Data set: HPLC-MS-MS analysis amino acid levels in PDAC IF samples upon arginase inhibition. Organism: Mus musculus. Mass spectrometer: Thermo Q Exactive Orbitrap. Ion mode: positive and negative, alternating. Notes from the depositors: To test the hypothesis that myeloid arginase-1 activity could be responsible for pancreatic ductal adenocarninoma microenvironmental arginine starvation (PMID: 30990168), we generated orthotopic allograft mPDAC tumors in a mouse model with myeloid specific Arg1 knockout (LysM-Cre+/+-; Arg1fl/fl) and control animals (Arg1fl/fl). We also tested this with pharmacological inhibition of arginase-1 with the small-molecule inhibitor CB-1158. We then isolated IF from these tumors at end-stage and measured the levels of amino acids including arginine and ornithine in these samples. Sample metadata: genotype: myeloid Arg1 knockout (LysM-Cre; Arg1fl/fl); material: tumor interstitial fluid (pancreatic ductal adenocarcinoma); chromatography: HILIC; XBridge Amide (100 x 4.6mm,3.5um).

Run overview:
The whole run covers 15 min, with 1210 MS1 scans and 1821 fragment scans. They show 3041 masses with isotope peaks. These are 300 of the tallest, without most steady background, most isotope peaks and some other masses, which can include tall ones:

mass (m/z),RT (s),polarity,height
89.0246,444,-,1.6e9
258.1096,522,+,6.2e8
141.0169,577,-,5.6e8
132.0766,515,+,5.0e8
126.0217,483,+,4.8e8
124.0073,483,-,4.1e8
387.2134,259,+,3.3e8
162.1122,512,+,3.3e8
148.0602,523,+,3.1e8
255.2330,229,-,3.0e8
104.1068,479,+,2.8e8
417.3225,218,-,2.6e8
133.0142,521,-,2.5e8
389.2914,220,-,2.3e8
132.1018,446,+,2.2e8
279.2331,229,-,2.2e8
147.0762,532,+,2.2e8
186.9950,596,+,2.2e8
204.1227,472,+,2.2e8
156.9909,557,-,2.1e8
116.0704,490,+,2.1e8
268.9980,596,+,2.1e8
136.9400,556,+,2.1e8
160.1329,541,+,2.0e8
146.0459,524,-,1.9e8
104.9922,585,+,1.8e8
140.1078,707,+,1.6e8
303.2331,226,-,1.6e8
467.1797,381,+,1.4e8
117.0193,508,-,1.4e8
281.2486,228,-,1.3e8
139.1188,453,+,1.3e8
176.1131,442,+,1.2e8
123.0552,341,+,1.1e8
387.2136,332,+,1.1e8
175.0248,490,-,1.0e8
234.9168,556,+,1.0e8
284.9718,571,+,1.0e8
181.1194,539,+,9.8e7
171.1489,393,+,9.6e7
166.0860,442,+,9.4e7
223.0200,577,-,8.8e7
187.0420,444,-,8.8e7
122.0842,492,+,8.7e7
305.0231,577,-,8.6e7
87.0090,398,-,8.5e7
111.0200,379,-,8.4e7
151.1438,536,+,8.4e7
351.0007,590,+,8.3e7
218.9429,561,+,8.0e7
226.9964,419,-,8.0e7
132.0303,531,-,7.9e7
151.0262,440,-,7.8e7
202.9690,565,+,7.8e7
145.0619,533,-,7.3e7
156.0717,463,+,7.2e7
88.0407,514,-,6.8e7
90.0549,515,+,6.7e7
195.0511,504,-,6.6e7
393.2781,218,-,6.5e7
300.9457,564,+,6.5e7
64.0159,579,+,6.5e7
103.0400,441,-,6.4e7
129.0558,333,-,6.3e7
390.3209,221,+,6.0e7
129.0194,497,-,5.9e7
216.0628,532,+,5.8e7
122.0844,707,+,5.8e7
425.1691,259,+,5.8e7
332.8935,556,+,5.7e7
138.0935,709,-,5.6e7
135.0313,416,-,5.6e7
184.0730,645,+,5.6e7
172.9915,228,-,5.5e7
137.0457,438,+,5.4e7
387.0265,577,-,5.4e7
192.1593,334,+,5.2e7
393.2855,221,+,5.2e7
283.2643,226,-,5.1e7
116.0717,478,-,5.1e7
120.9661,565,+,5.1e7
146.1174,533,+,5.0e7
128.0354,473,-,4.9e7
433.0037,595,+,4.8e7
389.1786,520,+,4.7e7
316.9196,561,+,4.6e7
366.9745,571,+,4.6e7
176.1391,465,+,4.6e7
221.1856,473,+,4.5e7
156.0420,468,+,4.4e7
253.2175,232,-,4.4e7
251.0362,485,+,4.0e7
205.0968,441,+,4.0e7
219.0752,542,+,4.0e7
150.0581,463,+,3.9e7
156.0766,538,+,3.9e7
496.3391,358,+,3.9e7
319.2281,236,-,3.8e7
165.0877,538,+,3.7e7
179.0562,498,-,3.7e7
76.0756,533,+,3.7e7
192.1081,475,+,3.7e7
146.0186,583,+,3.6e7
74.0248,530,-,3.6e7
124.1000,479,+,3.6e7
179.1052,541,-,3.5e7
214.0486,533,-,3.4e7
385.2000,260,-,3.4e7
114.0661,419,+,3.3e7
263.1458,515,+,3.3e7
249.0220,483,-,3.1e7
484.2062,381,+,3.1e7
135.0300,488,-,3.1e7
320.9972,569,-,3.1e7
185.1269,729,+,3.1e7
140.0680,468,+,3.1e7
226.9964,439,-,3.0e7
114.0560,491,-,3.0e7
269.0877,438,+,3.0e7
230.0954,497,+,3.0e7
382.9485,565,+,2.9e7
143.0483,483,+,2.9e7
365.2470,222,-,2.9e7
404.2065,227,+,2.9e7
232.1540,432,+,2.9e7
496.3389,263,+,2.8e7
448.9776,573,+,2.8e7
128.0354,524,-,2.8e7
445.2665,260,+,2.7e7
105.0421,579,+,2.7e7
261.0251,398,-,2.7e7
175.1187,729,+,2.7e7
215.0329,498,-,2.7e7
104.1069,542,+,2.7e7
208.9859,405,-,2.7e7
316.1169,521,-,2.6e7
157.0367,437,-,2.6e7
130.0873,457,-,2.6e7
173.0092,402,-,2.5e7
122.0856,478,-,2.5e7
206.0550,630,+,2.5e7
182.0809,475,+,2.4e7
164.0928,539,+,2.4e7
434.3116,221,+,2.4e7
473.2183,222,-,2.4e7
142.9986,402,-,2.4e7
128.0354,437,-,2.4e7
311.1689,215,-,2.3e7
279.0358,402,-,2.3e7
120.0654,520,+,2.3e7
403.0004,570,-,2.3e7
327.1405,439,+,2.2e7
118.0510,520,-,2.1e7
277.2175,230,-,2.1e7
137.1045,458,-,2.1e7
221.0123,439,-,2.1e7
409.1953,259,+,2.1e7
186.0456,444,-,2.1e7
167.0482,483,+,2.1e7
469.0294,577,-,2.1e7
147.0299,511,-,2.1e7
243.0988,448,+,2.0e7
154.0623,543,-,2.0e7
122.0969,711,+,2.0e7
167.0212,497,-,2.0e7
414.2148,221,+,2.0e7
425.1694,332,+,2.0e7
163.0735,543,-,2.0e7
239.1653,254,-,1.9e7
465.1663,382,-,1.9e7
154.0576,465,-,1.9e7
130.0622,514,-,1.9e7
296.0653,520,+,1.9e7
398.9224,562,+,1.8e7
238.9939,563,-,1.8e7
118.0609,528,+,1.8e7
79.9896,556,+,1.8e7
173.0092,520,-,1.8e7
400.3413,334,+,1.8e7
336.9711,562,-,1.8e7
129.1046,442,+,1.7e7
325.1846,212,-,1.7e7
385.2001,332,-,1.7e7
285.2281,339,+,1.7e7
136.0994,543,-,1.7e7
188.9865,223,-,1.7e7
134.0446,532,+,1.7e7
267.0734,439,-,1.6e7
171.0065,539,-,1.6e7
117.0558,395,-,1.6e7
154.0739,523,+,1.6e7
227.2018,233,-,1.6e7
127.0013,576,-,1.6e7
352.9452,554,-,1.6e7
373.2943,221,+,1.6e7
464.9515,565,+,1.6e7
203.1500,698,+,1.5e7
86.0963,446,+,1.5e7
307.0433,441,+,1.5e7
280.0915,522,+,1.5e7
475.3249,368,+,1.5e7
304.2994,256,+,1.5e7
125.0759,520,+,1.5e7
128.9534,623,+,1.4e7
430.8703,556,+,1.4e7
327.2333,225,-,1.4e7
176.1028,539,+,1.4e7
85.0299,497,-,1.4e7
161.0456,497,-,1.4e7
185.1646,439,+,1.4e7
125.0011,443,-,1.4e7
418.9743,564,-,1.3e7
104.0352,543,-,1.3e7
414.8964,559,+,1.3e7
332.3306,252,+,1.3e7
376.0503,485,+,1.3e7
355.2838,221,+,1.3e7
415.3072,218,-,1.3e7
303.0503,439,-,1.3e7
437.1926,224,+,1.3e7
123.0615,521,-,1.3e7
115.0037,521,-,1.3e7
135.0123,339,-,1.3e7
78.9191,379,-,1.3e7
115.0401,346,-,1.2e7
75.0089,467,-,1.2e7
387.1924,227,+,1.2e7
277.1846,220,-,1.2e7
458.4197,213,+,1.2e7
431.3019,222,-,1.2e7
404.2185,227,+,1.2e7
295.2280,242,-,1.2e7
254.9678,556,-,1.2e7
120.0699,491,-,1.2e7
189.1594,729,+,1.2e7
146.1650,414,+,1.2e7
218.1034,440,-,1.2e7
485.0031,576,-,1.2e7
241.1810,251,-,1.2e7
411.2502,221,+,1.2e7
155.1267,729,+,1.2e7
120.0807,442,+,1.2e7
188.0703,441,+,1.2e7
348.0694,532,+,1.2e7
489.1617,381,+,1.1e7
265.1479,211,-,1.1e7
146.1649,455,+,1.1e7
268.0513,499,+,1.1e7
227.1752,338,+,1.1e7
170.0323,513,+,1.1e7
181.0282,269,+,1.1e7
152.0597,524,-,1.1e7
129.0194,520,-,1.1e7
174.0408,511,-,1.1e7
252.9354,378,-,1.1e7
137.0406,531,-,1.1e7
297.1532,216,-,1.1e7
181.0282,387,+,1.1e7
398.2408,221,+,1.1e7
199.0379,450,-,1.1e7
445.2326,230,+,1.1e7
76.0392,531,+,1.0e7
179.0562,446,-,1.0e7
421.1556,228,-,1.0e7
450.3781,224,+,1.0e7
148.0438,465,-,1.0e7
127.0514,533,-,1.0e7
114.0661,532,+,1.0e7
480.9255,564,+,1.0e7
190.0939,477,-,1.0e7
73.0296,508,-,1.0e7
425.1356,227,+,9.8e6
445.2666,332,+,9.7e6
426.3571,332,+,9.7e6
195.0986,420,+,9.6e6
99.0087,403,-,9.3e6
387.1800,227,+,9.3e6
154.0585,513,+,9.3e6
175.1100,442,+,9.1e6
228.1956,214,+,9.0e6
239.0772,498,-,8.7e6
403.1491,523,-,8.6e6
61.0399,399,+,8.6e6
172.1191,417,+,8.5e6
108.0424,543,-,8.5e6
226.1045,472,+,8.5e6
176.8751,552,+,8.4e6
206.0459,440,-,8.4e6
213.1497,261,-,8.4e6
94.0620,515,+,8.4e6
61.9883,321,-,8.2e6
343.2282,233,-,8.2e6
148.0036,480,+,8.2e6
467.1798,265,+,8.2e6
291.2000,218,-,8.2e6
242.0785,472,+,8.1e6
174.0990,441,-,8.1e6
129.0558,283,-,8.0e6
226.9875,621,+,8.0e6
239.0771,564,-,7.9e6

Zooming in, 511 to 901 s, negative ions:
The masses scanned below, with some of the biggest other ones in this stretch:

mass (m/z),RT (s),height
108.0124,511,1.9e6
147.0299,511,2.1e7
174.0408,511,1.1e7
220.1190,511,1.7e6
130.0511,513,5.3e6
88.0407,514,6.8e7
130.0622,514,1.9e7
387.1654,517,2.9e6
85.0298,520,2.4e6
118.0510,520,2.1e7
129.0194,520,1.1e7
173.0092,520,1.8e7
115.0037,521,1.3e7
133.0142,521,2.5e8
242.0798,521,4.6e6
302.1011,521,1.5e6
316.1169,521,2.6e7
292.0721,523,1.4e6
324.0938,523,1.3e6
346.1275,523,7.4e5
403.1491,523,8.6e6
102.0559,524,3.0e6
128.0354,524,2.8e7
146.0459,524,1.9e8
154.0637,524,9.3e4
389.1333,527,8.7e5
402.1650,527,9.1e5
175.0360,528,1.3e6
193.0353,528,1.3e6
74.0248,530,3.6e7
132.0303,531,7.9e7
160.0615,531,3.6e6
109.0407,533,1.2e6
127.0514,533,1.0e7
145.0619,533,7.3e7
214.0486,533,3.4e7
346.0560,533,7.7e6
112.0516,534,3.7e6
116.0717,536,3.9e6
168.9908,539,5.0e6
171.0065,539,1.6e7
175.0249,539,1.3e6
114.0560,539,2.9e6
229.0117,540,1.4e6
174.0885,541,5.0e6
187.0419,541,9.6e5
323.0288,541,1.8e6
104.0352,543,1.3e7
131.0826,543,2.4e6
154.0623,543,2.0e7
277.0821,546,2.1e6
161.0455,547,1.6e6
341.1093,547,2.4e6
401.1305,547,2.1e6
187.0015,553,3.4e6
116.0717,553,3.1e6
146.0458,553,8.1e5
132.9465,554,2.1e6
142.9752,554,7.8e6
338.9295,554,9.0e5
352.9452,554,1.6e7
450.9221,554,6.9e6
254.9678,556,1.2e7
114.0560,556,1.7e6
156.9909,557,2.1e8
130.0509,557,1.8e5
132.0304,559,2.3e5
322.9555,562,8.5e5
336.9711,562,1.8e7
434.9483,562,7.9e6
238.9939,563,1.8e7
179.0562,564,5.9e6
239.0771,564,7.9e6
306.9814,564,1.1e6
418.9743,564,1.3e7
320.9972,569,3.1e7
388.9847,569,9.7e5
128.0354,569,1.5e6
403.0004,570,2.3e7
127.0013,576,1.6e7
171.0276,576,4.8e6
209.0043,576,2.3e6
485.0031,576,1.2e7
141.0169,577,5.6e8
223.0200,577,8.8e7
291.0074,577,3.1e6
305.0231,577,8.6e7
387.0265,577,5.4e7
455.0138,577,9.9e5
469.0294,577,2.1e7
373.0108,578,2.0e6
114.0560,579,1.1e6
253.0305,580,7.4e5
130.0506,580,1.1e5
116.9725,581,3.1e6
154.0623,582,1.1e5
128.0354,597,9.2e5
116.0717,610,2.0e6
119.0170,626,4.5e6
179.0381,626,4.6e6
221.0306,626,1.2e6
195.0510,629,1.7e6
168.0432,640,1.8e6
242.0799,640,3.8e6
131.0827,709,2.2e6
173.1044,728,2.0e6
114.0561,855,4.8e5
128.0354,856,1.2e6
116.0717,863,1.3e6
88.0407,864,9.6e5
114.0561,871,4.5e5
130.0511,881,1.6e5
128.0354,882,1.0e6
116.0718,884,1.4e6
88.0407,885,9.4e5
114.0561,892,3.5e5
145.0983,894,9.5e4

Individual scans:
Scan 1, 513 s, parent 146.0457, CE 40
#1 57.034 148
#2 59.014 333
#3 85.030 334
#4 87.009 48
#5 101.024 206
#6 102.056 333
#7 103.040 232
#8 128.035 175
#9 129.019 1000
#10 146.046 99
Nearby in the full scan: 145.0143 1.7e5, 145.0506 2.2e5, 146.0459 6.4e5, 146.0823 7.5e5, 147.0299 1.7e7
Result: The ion is C5H8NO4-.
Annotated peaks: 146.046 C5H8NO4- precursor | 129.019 C5H5O4- | 128.035 C5H6NO3- | 103.040 C4H7O3- | 102.056 C4H8NO2- | 101.024 C4H5O3- | 87.009 C3H3O3- | 85.030 C4H5O2- | 59.014 C2H3O2- | 57.034 C3H5O-

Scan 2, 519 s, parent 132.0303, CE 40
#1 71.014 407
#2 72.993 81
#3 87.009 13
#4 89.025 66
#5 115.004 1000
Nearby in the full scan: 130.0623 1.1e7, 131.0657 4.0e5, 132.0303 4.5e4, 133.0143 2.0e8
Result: Precursor loses NH3 to 115.004. Fragments with one fitting formula: 115.004 C4H3O4-, 89.025 C3H5O3-, 72.993 C2HO3-, 71.014 C3H3O2-. The spectrum may be mixed.

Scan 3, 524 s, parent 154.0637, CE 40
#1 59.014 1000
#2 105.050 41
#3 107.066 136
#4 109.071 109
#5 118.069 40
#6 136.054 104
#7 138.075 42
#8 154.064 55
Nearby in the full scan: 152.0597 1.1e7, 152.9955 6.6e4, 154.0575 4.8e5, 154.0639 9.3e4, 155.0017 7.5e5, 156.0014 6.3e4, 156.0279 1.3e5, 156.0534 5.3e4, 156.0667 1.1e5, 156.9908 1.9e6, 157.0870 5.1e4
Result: Candidate ion formulas, none certain: C4H13NO3P- 0.91. Fragments with one fitting formula: 59.014 C2H3O2-. The spectrum may be mixed.

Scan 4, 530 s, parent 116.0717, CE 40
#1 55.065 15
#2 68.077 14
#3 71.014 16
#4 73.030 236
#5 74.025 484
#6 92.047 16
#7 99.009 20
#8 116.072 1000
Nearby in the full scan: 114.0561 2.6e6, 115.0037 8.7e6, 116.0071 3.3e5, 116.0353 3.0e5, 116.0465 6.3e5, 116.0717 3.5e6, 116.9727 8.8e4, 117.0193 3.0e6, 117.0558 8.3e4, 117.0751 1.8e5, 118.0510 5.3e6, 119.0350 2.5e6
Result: The ion is C5H10NO2-. Class: Carboxylic acids and derivatives.
Annotated peaks: 116.072 C5H10NO2- precursor | 74.025 C2H4NO2- | 73.030 C3H5O2-

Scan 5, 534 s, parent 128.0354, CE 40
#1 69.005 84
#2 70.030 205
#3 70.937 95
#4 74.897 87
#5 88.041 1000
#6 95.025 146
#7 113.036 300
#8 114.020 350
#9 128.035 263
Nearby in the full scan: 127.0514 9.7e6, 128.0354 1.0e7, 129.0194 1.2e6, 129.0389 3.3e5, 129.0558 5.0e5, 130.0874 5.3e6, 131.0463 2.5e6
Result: The ion is C5H6NO3-. This ion alone may not settle the call.
Annotated peaks: 128.035 C5H6NO3- precursor | 114.020 C4H4NO3- | 70.030 C3H4NO-

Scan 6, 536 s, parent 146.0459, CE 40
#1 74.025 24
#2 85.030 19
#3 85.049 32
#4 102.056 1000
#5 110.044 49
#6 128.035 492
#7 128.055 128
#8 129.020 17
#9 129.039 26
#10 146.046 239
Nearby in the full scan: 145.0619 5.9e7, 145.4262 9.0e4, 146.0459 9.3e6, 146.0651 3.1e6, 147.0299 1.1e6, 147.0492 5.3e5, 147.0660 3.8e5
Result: The ion is C5H8NO4-.
Annotated peaks: 146.046 C5H8NO4- precursor | 128.035 C5H6NO3- | 102.056 C4H8NO2-

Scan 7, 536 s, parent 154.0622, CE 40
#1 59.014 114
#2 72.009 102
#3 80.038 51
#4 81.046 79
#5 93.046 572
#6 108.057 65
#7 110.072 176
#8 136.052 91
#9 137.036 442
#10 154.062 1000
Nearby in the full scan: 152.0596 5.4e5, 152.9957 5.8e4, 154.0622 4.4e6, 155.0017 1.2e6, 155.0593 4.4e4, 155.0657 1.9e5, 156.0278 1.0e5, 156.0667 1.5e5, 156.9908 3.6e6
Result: C6H9N3O2, seen as [M-H]-. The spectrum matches histidine, NC(Cc1cnc[nH]1)C(=O)O (MSI level 2). Stereochemistry is not determined.
Annotated peaks: 154.062 C6H8N3O2- precursor | 137.036 C6H5N2O2- | 136.052 C6H6N3O- | 110.072 C5H8N3- | 108.057 C5H6N3- | 93.046 C5H5N2- | 81.046 C4H5N2- (piece *Cc1cnc[nH]1) | 72.009 C2H2NO2-

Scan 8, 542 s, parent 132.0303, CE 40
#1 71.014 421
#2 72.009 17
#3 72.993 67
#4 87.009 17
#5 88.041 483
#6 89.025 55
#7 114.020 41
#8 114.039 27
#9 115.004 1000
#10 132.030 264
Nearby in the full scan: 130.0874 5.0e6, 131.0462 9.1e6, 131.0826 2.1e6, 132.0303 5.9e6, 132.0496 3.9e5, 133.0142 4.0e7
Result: Best structure, with high confidence: Aspartic acid, NC(CC(=O)O)C(=O)O (C4H7NO4, [M-H]-).
Possible structures for C4H7NO4 [M-H]- (probability): 95% Aspartic acid, NC(CC(=O)O)C(=O)O | 5% other
Annotated peaks: 132.030 C4H6NO4- precursor | 115.004 C4H3O4- | 114.020 C4H4NO3- | 89.025 C3H5O3- | 88.041 C3H6NO2- | 72.993 C2HO3- | 71.014 C3H3O2-

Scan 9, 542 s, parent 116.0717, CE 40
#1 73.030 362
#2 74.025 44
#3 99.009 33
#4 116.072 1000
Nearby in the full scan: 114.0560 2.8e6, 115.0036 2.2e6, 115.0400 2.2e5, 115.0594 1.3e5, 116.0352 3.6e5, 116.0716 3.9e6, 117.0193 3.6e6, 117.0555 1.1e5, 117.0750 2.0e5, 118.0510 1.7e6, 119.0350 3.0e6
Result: The ion is C5H10NO2-.
Annotated peaks: 116.072 C5H10NO2- precursor | 74.025 C2H4NO2- | 73.030 C3H5O2-

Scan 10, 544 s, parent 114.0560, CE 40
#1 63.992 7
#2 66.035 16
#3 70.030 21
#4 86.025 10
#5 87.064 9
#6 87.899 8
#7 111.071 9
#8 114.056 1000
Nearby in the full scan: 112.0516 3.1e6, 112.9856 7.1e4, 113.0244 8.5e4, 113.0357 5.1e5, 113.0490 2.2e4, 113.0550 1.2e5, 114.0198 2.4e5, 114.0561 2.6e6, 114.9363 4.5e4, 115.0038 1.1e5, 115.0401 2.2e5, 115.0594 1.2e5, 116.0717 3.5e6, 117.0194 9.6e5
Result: The ion is C5H8NO2-.
Annotated peaks: 114.056 C5H8NO2- precursor | 86.025 C3H4NO2- | 70.030 C3H4NO- | 66.035 C4H4N-

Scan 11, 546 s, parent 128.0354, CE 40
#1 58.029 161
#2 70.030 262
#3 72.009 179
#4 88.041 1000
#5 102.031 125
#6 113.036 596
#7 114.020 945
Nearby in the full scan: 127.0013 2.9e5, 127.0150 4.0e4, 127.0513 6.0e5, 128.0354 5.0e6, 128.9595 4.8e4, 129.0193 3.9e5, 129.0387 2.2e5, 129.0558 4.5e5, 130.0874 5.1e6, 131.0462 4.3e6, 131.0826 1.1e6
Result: Elutes with scan 6, whose fragments include this mass, so it may be a piece formed before the scan. From this scan alone: Ion formula probably C5H6NO3-. This scan alone may not settle the call.
Annotated peaks: 114.020 C4H4NO3- | 72.009 C2H2NO2- | 70.030 C3H4NO- | 58.029 C2H4NO-

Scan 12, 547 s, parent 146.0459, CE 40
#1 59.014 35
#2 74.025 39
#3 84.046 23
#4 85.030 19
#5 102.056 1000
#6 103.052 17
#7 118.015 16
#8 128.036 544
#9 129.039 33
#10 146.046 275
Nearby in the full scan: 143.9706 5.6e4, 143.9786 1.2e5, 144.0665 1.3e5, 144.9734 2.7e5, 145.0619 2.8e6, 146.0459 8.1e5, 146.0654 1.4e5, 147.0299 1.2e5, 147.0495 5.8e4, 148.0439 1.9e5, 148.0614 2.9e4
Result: The ion is C5H8NO4-. Class: Carboxylic acids and derivatives.
Annotated peaks: 146.046 C5H8NO4- precursor | 128.036 C5H6NO3- | 102.056 C4H8NO2-

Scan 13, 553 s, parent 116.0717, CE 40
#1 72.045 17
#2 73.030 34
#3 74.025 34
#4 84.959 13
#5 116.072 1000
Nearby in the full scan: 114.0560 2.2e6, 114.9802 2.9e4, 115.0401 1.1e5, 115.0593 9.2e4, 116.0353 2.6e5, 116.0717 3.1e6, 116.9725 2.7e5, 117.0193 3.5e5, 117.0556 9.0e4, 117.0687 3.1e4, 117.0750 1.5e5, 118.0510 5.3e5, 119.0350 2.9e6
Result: The ion is C5H10NO2-.
Annotated peaks: 116.072 C5H10NO2- precursor | 74.025 C2H4NO2- | 73.030 C3H5O2- | 72.045 C3H6NO-

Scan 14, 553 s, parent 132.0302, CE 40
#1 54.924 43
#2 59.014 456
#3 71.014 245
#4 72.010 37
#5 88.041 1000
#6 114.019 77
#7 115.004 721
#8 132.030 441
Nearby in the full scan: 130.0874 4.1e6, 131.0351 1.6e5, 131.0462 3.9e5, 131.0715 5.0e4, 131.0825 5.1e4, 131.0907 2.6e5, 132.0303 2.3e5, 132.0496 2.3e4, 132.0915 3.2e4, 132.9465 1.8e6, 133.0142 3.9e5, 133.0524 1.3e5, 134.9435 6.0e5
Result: Best structure, with high confidence: Aspartic acid, NC(CC(=O)O)C(=O)O (C4H7NO4, [M-H]-).
Possible structures for C4H7NO4 [M-H]- (probability): 93% Aspartic acid, NC(CC(=O)O)C(=O)O | 7% other
Annotated peaks: 132.030 C4H6NO4- precursor | 115.004 C4H3O4- | 114.019 C4H4NO3- | 88.041 C3H6NO2- | 71.014 C3H3O2- | 59.014 C2H3O2- acetate or sugar cross-ring ion

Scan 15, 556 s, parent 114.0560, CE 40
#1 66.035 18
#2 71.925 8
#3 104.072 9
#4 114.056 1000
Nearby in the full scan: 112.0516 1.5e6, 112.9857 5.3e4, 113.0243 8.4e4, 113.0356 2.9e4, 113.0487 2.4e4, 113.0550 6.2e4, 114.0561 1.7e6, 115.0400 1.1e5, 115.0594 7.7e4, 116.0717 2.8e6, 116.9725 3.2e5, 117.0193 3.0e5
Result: Likely formula C5H9NO2 ([M-H]-, ion C5H8NO2-).
Possible structures for C5H9NO2 [M-H]- (probability): 11% O=C1NC1CCCO (in silico) | 6% N-Allylglycine, C=CCNCC(=O)O | 3% 2-methylprop-2-enylcarbamic acid, C=C(C)CNC(=O)O | 80% other
Annotated peaks: 114.056 C5H8NO2- precursor | 66.035 C4H4N-

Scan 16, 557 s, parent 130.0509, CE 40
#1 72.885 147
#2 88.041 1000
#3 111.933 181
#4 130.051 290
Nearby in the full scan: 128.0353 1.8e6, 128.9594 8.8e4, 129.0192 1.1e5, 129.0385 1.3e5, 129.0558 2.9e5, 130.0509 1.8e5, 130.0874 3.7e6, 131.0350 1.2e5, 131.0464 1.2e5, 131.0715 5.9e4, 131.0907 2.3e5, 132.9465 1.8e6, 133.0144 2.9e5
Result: The ion is C5H8NO3-.
Annotated peaks: 130.051 C5H8NO3- precursor | 88.041 C3H6NO2-

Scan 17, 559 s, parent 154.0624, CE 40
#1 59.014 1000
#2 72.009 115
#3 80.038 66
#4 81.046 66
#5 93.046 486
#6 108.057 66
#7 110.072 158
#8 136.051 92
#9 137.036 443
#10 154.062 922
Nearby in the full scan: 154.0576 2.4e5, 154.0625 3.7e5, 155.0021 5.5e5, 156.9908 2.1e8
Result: The ion is C6H8N3O2-.
Annotated peaks: 154.062 C6H8N3O2- precursor | 137.036 C6H5N2O2- | 136.051 C6H6N3O- | 110.072 C5H8N3- | 108.057 C5H6N3- | 93.046 C5H5N2- | 81.046 C4H5N2- | 72.009 C2H2NO2- | 59.014 C2H3O2-

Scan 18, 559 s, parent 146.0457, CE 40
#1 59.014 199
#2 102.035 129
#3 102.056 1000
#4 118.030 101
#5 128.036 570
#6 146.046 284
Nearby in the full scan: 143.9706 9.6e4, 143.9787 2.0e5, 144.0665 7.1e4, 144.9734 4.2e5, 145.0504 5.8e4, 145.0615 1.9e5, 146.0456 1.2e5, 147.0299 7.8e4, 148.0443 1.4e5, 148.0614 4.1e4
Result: The ion is C5H8NO4-.
Annotated peaks: 146.046 C5H8NO4- precursor | 128.036 C5H6NO3- | 102.056 C4H8NO2- | 59.014 C2H3O2-

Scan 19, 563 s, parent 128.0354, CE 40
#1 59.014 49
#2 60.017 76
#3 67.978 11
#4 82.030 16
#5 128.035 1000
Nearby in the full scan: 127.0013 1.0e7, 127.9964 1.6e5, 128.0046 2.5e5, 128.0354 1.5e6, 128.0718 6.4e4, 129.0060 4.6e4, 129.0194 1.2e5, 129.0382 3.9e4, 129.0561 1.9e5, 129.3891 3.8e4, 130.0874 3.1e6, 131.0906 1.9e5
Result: Ion formula probably C5H6NO3-.

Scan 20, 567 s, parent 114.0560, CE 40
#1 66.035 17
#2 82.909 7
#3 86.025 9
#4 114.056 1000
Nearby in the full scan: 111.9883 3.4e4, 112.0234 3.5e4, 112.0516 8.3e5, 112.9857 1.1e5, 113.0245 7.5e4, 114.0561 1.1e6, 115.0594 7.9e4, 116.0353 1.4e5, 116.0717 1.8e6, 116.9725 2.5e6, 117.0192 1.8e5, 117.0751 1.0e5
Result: Likely formula C5H9NO2 ([M-H]-, ion C5H8NO2-).
Possible structures for C5H9NO2 [M-H]- (probability): 12% Pleurocybellaziridin, CC1(C)NC1C(=O)O | 4% N-Allylglycine, C=CCNCC(=O)O | 84% other
Annotated peaks: 114.056 C5H8NO2- precursor | 86.025 C3H4NO2- | 66.035 C4H4N-

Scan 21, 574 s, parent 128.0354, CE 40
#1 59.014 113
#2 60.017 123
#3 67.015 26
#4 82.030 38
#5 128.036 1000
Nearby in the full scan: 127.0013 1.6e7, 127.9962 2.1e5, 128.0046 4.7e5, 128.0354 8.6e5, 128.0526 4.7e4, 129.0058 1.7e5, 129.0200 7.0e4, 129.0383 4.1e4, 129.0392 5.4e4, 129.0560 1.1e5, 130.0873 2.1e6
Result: Ion formula probably C5H6NO3-.
Annotated peaks: 128.036 C5H6NO3- precursor | 82.030 C4H4NO- | 59.014 C2H3O2-

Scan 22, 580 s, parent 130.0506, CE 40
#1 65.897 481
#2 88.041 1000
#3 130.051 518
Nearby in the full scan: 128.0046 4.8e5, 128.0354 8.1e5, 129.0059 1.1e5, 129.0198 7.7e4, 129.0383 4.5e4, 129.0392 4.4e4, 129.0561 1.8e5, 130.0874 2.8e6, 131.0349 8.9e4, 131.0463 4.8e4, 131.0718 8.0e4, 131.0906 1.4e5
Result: The ion is C5H8NO3-. This scan alone may not settle the call. The spectrum may be mixed.
Annotated peaks: 130.051 C5H8NO3- precursor | 88.041 C3H6NO2-

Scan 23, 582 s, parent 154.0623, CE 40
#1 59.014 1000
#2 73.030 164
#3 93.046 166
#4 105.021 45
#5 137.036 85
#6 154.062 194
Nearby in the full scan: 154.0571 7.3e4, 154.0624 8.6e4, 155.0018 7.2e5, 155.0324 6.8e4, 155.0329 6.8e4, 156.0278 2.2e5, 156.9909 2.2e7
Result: Ion formula probably C6H8N3O2-.
Annotated peaks: 154.062 C6H8N3O2- precursor | 137.036 C6H5N2O2- | 93.046 C5H5N2- | 73.030 C3H5O2- | 59.014 C2H3O2-

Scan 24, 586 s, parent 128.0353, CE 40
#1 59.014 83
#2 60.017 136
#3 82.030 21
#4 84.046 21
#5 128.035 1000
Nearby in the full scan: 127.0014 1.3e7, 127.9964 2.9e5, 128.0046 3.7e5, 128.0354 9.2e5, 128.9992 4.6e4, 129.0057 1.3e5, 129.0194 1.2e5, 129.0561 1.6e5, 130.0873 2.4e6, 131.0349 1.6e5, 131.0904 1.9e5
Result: Ion formula probably C5H6NO3-.

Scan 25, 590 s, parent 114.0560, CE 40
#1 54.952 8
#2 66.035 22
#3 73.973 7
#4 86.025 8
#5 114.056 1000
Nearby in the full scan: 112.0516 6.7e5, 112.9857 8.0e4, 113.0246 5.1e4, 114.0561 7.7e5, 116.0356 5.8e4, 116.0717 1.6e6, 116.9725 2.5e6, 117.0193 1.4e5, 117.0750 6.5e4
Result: Likely formula C5H9NO2 ([M-H]-, ion C5H8NO2-).
Possible structures for C5H9NO2 [M-H]- (probability): 12% Pleurocybellaziridin, CC1(C)NC1C(=O)O | 5% N-Allylglycine, C=CCNCC(=O)O | 83% other
Annotated peaks: 114.056 C5H8NO2- precursor | 86.025 C3H4NO2- | 66.035 C4H4N-

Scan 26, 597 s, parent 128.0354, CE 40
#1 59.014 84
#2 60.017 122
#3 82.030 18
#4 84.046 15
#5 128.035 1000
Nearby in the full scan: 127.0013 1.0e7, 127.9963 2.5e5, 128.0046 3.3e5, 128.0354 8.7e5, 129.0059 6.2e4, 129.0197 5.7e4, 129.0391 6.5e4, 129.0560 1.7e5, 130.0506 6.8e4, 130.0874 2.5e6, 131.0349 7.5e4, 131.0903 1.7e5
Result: Ion formula probably C5H6NO3-.

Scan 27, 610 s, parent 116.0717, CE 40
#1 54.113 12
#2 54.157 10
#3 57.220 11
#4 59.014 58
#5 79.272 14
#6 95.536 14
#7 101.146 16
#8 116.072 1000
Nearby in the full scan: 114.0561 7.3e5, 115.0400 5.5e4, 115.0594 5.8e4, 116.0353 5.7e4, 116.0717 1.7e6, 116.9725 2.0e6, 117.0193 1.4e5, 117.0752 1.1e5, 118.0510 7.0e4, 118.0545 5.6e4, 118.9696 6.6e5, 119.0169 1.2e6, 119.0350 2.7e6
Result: The ion is C5H10NO2-. This scan alone may not settle the call.

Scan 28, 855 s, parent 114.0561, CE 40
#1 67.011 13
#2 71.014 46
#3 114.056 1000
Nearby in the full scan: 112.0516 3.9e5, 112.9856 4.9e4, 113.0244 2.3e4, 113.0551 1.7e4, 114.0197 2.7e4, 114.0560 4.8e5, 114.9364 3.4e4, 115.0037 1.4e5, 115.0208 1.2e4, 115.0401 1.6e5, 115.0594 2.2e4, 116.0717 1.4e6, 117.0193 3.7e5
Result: Likely formula C5H9NO2 ([M-H]-, ion C5H8NO2-). This scan alone may not settle the call.
Annotated peaks: 114.056 C5H8NO2- precursor | 71.014 C3H3O2-

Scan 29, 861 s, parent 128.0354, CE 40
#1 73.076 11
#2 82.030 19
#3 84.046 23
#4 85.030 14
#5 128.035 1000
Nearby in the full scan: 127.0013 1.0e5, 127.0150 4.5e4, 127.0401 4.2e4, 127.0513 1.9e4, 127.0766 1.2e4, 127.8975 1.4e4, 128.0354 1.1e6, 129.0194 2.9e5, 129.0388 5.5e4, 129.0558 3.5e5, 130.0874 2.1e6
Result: The ion is C5H6NO3-.
Annotated peaks: 128.035 C5H6NO3- precursor | 85.030 C4H5O2- | 84.046 C4H6NO- | 82.030 C4H4NO-

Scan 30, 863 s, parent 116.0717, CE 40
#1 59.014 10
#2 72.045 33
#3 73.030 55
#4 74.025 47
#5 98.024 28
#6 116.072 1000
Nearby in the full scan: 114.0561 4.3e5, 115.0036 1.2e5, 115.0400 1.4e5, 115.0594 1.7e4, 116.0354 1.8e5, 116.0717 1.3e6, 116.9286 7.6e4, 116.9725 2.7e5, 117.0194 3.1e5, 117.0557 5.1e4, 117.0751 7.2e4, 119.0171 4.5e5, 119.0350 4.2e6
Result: The ion is C5H10NO2-.
Annotated peaks: 116.072 C5H10NO2- precursor | 74.025 C2H4NO2- | 73.030 C3H5O2- | 72.045 C3H6NO- | 59.014 C2H3O2-

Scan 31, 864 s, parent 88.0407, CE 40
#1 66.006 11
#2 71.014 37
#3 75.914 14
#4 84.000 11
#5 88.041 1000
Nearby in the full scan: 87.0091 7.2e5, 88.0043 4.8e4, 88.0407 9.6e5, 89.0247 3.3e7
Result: Ion formula probably C3H6NO2-.

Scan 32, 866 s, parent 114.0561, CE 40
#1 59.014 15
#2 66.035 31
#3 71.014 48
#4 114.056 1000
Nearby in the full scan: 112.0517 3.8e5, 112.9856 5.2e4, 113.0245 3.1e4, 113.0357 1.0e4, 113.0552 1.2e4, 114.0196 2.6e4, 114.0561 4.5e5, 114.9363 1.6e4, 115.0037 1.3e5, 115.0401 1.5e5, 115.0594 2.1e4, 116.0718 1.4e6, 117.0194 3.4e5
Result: Likely formula C5H9NO2 ([M-H]-, ion C5H8NO2-).
Annotated peaks: 114.056 C5H8NO2- precursor | 71.014 C3H3O2- | 66.035 C4H4N- | 59.014 C2H3O2-

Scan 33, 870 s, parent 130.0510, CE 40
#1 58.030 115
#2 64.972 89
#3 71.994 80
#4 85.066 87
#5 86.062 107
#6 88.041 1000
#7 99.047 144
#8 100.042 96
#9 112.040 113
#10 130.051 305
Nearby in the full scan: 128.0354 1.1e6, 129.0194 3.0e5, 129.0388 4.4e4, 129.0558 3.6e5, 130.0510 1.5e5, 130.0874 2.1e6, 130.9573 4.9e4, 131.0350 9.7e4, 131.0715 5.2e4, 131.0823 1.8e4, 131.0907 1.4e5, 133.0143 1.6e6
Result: The ion is C5H8NO3-. Class: Carboxylic acids and derivatives.
Annotated peaks: 130.051 C5H8NO3- precursor | 112.040 C5H6NO2- | 88.041 C3H6NO2- | 86.062 C4H8NO- | 58.030 C2H4NO-

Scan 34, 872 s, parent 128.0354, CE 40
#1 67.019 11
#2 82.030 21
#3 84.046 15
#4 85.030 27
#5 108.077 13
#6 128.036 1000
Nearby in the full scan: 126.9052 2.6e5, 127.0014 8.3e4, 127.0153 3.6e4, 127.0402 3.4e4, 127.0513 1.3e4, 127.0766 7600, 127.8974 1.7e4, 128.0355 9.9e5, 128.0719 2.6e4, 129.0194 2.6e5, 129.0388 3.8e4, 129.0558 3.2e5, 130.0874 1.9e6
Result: The ion is C5H6NO3-.
Annotated peaks: 128.036 C5H6NO3- precursor | 85.030 C4H5O2- | 84.046 C4H6NO- | 82.030 C4H4NO- | 67.019 C4H3O-

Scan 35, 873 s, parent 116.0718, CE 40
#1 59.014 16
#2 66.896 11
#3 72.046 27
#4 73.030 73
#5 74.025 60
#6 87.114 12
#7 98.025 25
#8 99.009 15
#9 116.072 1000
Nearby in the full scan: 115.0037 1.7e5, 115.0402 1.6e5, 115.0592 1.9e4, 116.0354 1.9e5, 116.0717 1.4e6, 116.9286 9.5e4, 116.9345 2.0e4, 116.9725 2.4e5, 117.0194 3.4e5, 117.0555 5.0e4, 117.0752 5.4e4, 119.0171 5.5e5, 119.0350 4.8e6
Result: The ion is C5H10NO2-.
Annotated peaks: 116.072 C5H10NO2- precursor | 74.025 C2H4NO2- | 73.030 C3H5O2- | 72.046 C3H6NO- | 59.014 C2H3O2-

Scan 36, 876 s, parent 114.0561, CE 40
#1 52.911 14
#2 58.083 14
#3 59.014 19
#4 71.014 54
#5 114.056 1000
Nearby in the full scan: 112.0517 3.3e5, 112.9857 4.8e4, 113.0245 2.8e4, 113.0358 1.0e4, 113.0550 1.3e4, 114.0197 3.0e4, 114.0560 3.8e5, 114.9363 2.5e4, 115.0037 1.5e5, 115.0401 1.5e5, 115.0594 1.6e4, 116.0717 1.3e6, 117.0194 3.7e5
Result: Likely formula C5H9NO2 ([M-H]-, ion C5H8NO2-).
Possible structures for C5H9NO2 [M-H]- (probability): 7% 2-aminocyclobutane-1-carboxylic acid, NC1CCC1C(=O)O | 4% 3-(ethenylamino)propanoic acid, C=CNCCC(=O)O | 89% other
Annotated peaks: 114.056 C5H8NO2- precursor | 71.014 C3H3O2- | 59.014 C2H3O2-

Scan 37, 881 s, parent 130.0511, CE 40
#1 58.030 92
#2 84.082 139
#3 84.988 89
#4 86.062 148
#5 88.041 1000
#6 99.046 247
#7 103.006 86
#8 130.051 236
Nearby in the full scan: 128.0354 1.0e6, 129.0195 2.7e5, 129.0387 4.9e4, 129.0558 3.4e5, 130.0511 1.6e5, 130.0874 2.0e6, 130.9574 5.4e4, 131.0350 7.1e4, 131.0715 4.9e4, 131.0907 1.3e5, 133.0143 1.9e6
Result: The ion is C5H8NO3-. Class: Carboxylic acids and derivatives.
Annotated peaks: 130.051 C5H8NO3- precursor | 88.041 C3H6NO2- | 86.062 C4H8NO- | 58.030 C2H4NO-

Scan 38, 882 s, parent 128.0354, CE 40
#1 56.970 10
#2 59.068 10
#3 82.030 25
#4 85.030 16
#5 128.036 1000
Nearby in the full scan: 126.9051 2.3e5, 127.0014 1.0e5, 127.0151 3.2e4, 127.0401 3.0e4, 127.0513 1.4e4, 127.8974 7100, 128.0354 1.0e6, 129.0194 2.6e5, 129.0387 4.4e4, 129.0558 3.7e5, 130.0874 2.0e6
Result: The ion is C5H6NO3-.
Annotated peaks: 128.036 C5H6NO3- precursor | 85.030 C4H5O2- | 82.030 C4H4NO-

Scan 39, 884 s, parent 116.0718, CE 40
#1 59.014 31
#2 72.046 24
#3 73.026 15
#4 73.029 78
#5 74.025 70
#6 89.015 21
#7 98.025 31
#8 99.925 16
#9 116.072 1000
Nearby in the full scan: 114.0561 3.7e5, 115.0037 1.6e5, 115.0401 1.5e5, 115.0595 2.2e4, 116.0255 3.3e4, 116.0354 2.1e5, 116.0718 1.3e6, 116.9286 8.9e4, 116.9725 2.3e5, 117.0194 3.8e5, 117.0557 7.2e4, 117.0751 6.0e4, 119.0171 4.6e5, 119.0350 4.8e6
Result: The ion is C5H10NO2-. Class: Carboxylic acids and derivatives.
Annotated peaks: 116.072 C5H10NO2- precursor | 74.025 C2H4NO2- | 73.029 C3H5O2- | 72.046 C3H6NO- | 59.014 C2H3O2-

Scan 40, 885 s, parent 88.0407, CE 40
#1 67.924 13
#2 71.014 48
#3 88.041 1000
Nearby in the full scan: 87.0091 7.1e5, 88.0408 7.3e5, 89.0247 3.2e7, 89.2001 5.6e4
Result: Ion formula probably C3H6NO2-.
Possible structures for C3H7NO2 [M-H]- (probability): 7% Alanine, CC(N)C(=O)O | 7% Lactamide, CC(O)C(N)=O | 86% other
Annotated peaks: 88.041 C3H6NO2- precursor | 71.014 C3H3O2-

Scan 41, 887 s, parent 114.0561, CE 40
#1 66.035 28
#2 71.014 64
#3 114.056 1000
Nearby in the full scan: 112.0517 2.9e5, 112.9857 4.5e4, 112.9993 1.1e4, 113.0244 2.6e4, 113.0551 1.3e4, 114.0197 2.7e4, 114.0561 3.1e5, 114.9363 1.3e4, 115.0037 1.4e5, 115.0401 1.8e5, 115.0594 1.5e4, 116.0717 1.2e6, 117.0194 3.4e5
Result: Likely formula C5H9NO2 ([M-H]-, ion C5H8NO2-).
Possible structures for C5H9NO2 [M-H]- (probability): 14% Proline, O=C(O)C1CCCN1 | 11% 4-methylazetidine-2-carboxylic acid, CC1CC(C(=O)O)N1 | 8% 3-aminocyclobutane-1-carboxylic acid, NC1CC(C(=O)O)C1 | 4% 1-methylazetidine-2-carboxylic acid, CN1CCC1C(=O)O | 4% 2-(ethenylamino)propanoic acid, C=CNC(C)C(=O)O | 59% other
Annotated peaks: 114.056 C5H8NO2- precursor | 71.014 C3H3O2- | 66.035 C4H4N-

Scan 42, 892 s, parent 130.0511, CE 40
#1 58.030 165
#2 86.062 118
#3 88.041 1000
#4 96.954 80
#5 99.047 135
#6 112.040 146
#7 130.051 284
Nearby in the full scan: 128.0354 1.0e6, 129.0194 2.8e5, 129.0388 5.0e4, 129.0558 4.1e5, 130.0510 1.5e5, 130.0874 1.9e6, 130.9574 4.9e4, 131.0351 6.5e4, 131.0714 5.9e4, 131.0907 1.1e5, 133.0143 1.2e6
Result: The ion is C5H8NO3-.
Annotated peaks: 130.051 C5H8NO3- precursor | 112.040 C5H6NO2- | 88.041 C3H6NO2- | 86.062 C4H8NO- | 58.030 C2H4NO-

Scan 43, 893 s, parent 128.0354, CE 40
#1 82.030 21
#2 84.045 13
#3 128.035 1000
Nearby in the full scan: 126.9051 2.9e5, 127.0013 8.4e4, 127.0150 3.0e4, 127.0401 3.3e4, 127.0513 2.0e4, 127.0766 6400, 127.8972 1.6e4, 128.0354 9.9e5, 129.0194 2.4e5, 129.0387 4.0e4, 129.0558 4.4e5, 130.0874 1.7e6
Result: The ion is C5H6NO3-. Class: Carboxylic acids and derivatives.
Annotated peaks: 128.035 C5H6NO3- precursor | 84.045 C4H6NO- | 82.030 C4H4NO-

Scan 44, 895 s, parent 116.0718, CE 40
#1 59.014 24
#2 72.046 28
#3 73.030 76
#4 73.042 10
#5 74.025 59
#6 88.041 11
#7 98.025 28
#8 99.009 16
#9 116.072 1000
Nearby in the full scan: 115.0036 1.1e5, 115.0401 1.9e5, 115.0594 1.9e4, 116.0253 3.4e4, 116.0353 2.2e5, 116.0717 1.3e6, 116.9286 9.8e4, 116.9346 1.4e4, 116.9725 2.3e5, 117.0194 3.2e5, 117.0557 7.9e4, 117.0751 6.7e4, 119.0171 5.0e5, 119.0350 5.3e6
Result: The ion is C5H10NO2-.
Annotated peaks: 116.072 C5H10NO2- precursor | 88.041 C3H6NO2- | 74.025 C2H4NO2- | 73.030 C3H5O2- | 72.046 C3H6NO- | 59.014 C2H3O2-

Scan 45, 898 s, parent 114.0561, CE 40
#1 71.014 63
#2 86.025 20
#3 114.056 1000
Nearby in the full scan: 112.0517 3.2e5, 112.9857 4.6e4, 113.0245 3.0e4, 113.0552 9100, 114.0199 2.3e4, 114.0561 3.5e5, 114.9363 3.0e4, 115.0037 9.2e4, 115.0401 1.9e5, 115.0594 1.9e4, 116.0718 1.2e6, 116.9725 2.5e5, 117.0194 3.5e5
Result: Likely formula C5H9NO2 ([M-H]-, ion C5H8NO2-). This scan alone may not settle the call.
Possible structures for C5H9NO2 [M-H]- (probability): 9% 4-methylazetidine-2-carboxylic acid, CC1CC(C(=O)O)N1 | 5% Allylglycine, C=CCC(N)C(=O)O | 4% Proline, O=C(O)C1CCCN1 | 82% other
Annotated peaks: 114.056 C5H8NO2- precursor | 86.025 C3H4NO2- | 71.014 C3H3O2-

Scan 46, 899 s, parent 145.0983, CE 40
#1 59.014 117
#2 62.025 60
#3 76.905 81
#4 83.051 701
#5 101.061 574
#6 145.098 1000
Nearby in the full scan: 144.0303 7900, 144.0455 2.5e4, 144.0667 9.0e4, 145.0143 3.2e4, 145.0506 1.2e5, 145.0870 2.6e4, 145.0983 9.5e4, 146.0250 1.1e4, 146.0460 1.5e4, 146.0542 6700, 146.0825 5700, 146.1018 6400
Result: The ion is C6H13N2O2-.
Annotated peaks: 145.098 C6H13N2O2- precursor | 101.061 C5H9O2- | 83.051 C5H7O- | 62.025 CH4NO2- | 59.014 C2H3O2-

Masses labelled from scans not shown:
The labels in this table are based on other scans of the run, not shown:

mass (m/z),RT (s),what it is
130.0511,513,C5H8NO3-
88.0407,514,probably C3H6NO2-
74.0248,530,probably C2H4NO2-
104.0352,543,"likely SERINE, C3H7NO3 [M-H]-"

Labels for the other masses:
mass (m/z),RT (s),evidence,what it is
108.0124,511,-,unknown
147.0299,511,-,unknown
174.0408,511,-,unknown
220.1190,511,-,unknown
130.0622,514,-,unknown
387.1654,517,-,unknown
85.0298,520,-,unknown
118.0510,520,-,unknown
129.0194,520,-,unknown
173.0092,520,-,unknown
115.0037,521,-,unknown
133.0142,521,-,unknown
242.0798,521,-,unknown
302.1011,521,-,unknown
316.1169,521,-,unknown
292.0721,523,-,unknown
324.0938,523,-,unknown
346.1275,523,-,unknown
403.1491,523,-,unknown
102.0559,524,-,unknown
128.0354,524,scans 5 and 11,probably C5H6NO3-
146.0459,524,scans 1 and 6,C5H8NO4-
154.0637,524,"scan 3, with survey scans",probably an isotope peak of 152.0597
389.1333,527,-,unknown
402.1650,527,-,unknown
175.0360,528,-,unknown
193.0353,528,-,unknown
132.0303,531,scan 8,"Aspartic acid, C4H7NO4 [M-H]-"
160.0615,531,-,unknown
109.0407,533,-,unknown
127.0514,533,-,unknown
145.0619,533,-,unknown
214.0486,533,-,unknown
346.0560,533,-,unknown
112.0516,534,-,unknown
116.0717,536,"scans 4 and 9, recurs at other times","C5H10NO2- (perhaps background, or a peak's tail)"
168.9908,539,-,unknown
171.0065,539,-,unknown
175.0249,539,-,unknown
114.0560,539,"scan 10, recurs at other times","C5H8NO2- (perhaps background, or a peak's tail)"
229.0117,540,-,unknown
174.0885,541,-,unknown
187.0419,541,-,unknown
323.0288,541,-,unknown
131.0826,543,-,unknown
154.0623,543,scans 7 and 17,"putatively histidine, C6H9N3O2 [M-H]-"
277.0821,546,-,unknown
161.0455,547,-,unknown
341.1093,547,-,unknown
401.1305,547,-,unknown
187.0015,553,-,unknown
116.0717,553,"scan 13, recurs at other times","C5H10NO2- (perhaps background, or a peak's tail)"
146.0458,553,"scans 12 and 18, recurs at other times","C5H8NO4- (perhaps background, or a peak's tail)"
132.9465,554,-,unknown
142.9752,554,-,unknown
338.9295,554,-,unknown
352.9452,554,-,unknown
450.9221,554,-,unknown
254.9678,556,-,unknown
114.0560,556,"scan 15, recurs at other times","probably C5H9NO2 [M-H]- (perhaps background, or a peak's tail)"
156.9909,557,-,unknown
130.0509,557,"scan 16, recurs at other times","C5H8NO3- (perhaps background, or a peak's tail)"
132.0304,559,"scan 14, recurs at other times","Aspartic acid, C4H7NO4 [M-H]- (perhaps background, or a peak's tail)"
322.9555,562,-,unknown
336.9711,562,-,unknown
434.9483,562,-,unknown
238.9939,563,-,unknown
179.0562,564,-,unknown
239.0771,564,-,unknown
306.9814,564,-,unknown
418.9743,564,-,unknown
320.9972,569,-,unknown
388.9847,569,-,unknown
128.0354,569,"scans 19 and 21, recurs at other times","tentatively C5H6NO3- (perhaps background, or a peak's tail)"
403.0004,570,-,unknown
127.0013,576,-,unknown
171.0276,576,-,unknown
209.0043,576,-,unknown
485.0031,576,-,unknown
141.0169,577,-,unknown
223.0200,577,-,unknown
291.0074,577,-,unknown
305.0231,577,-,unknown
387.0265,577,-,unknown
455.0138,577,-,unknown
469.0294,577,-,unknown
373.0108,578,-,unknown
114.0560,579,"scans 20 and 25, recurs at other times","probably C5H9NO2 [M-H]- (perhaps background, or a peak's tail)"
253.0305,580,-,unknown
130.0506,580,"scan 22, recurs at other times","probably C5H8NO3- (the spectrum may be mixed) (perhaps background, or a peak's tail)"
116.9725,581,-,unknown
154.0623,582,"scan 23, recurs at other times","tentatively C6H8N3O2- (perhaps background, or a peak's tail)"
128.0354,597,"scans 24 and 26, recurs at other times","tentatively C5H6NO3- (perhaps background, or a peak's tail)"
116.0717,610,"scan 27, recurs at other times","probably C5H10NO2- (perhaps background, or a peak's tail)"
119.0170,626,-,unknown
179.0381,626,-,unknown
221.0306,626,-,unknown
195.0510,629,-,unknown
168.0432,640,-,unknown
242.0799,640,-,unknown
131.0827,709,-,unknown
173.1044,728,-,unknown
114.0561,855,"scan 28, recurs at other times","probably C5H9NO2 [M-H]- (perhaps background, or a peak's tail)"
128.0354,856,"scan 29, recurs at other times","C5H6NO3- (perhaps background, or a peak's tail)"
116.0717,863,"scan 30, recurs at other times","C5H10NO2- (perhaps background, or a peak's tail)"
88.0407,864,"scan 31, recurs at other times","tentatively C3H6NO2- (perhaps background, or a peak's tail)"
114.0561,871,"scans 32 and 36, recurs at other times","probably C5H9NO2 [M-H]- (perhaps background, or a peak's tail)"
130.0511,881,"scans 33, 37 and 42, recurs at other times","C5H8NO3- (perhaps background, or a peak's tail)"
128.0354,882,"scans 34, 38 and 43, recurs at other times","C5H6NO3- (perhaps background, or a peak's tail)"
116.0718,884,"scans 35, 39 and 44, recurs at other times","C5H10NO2- (perhaps background, or a peak's tail)"
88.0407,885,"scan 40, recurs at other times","tentatively C3H6NO2- (perhaps background, or a peak's tail)"
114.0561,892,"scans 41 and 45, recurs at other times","probably C5H9NO2 [M-H]- (perhaps background, or a peak's tail)"
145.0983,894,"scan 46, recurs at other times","C6H13N2O2- (perhaps background, or a peak's tail)"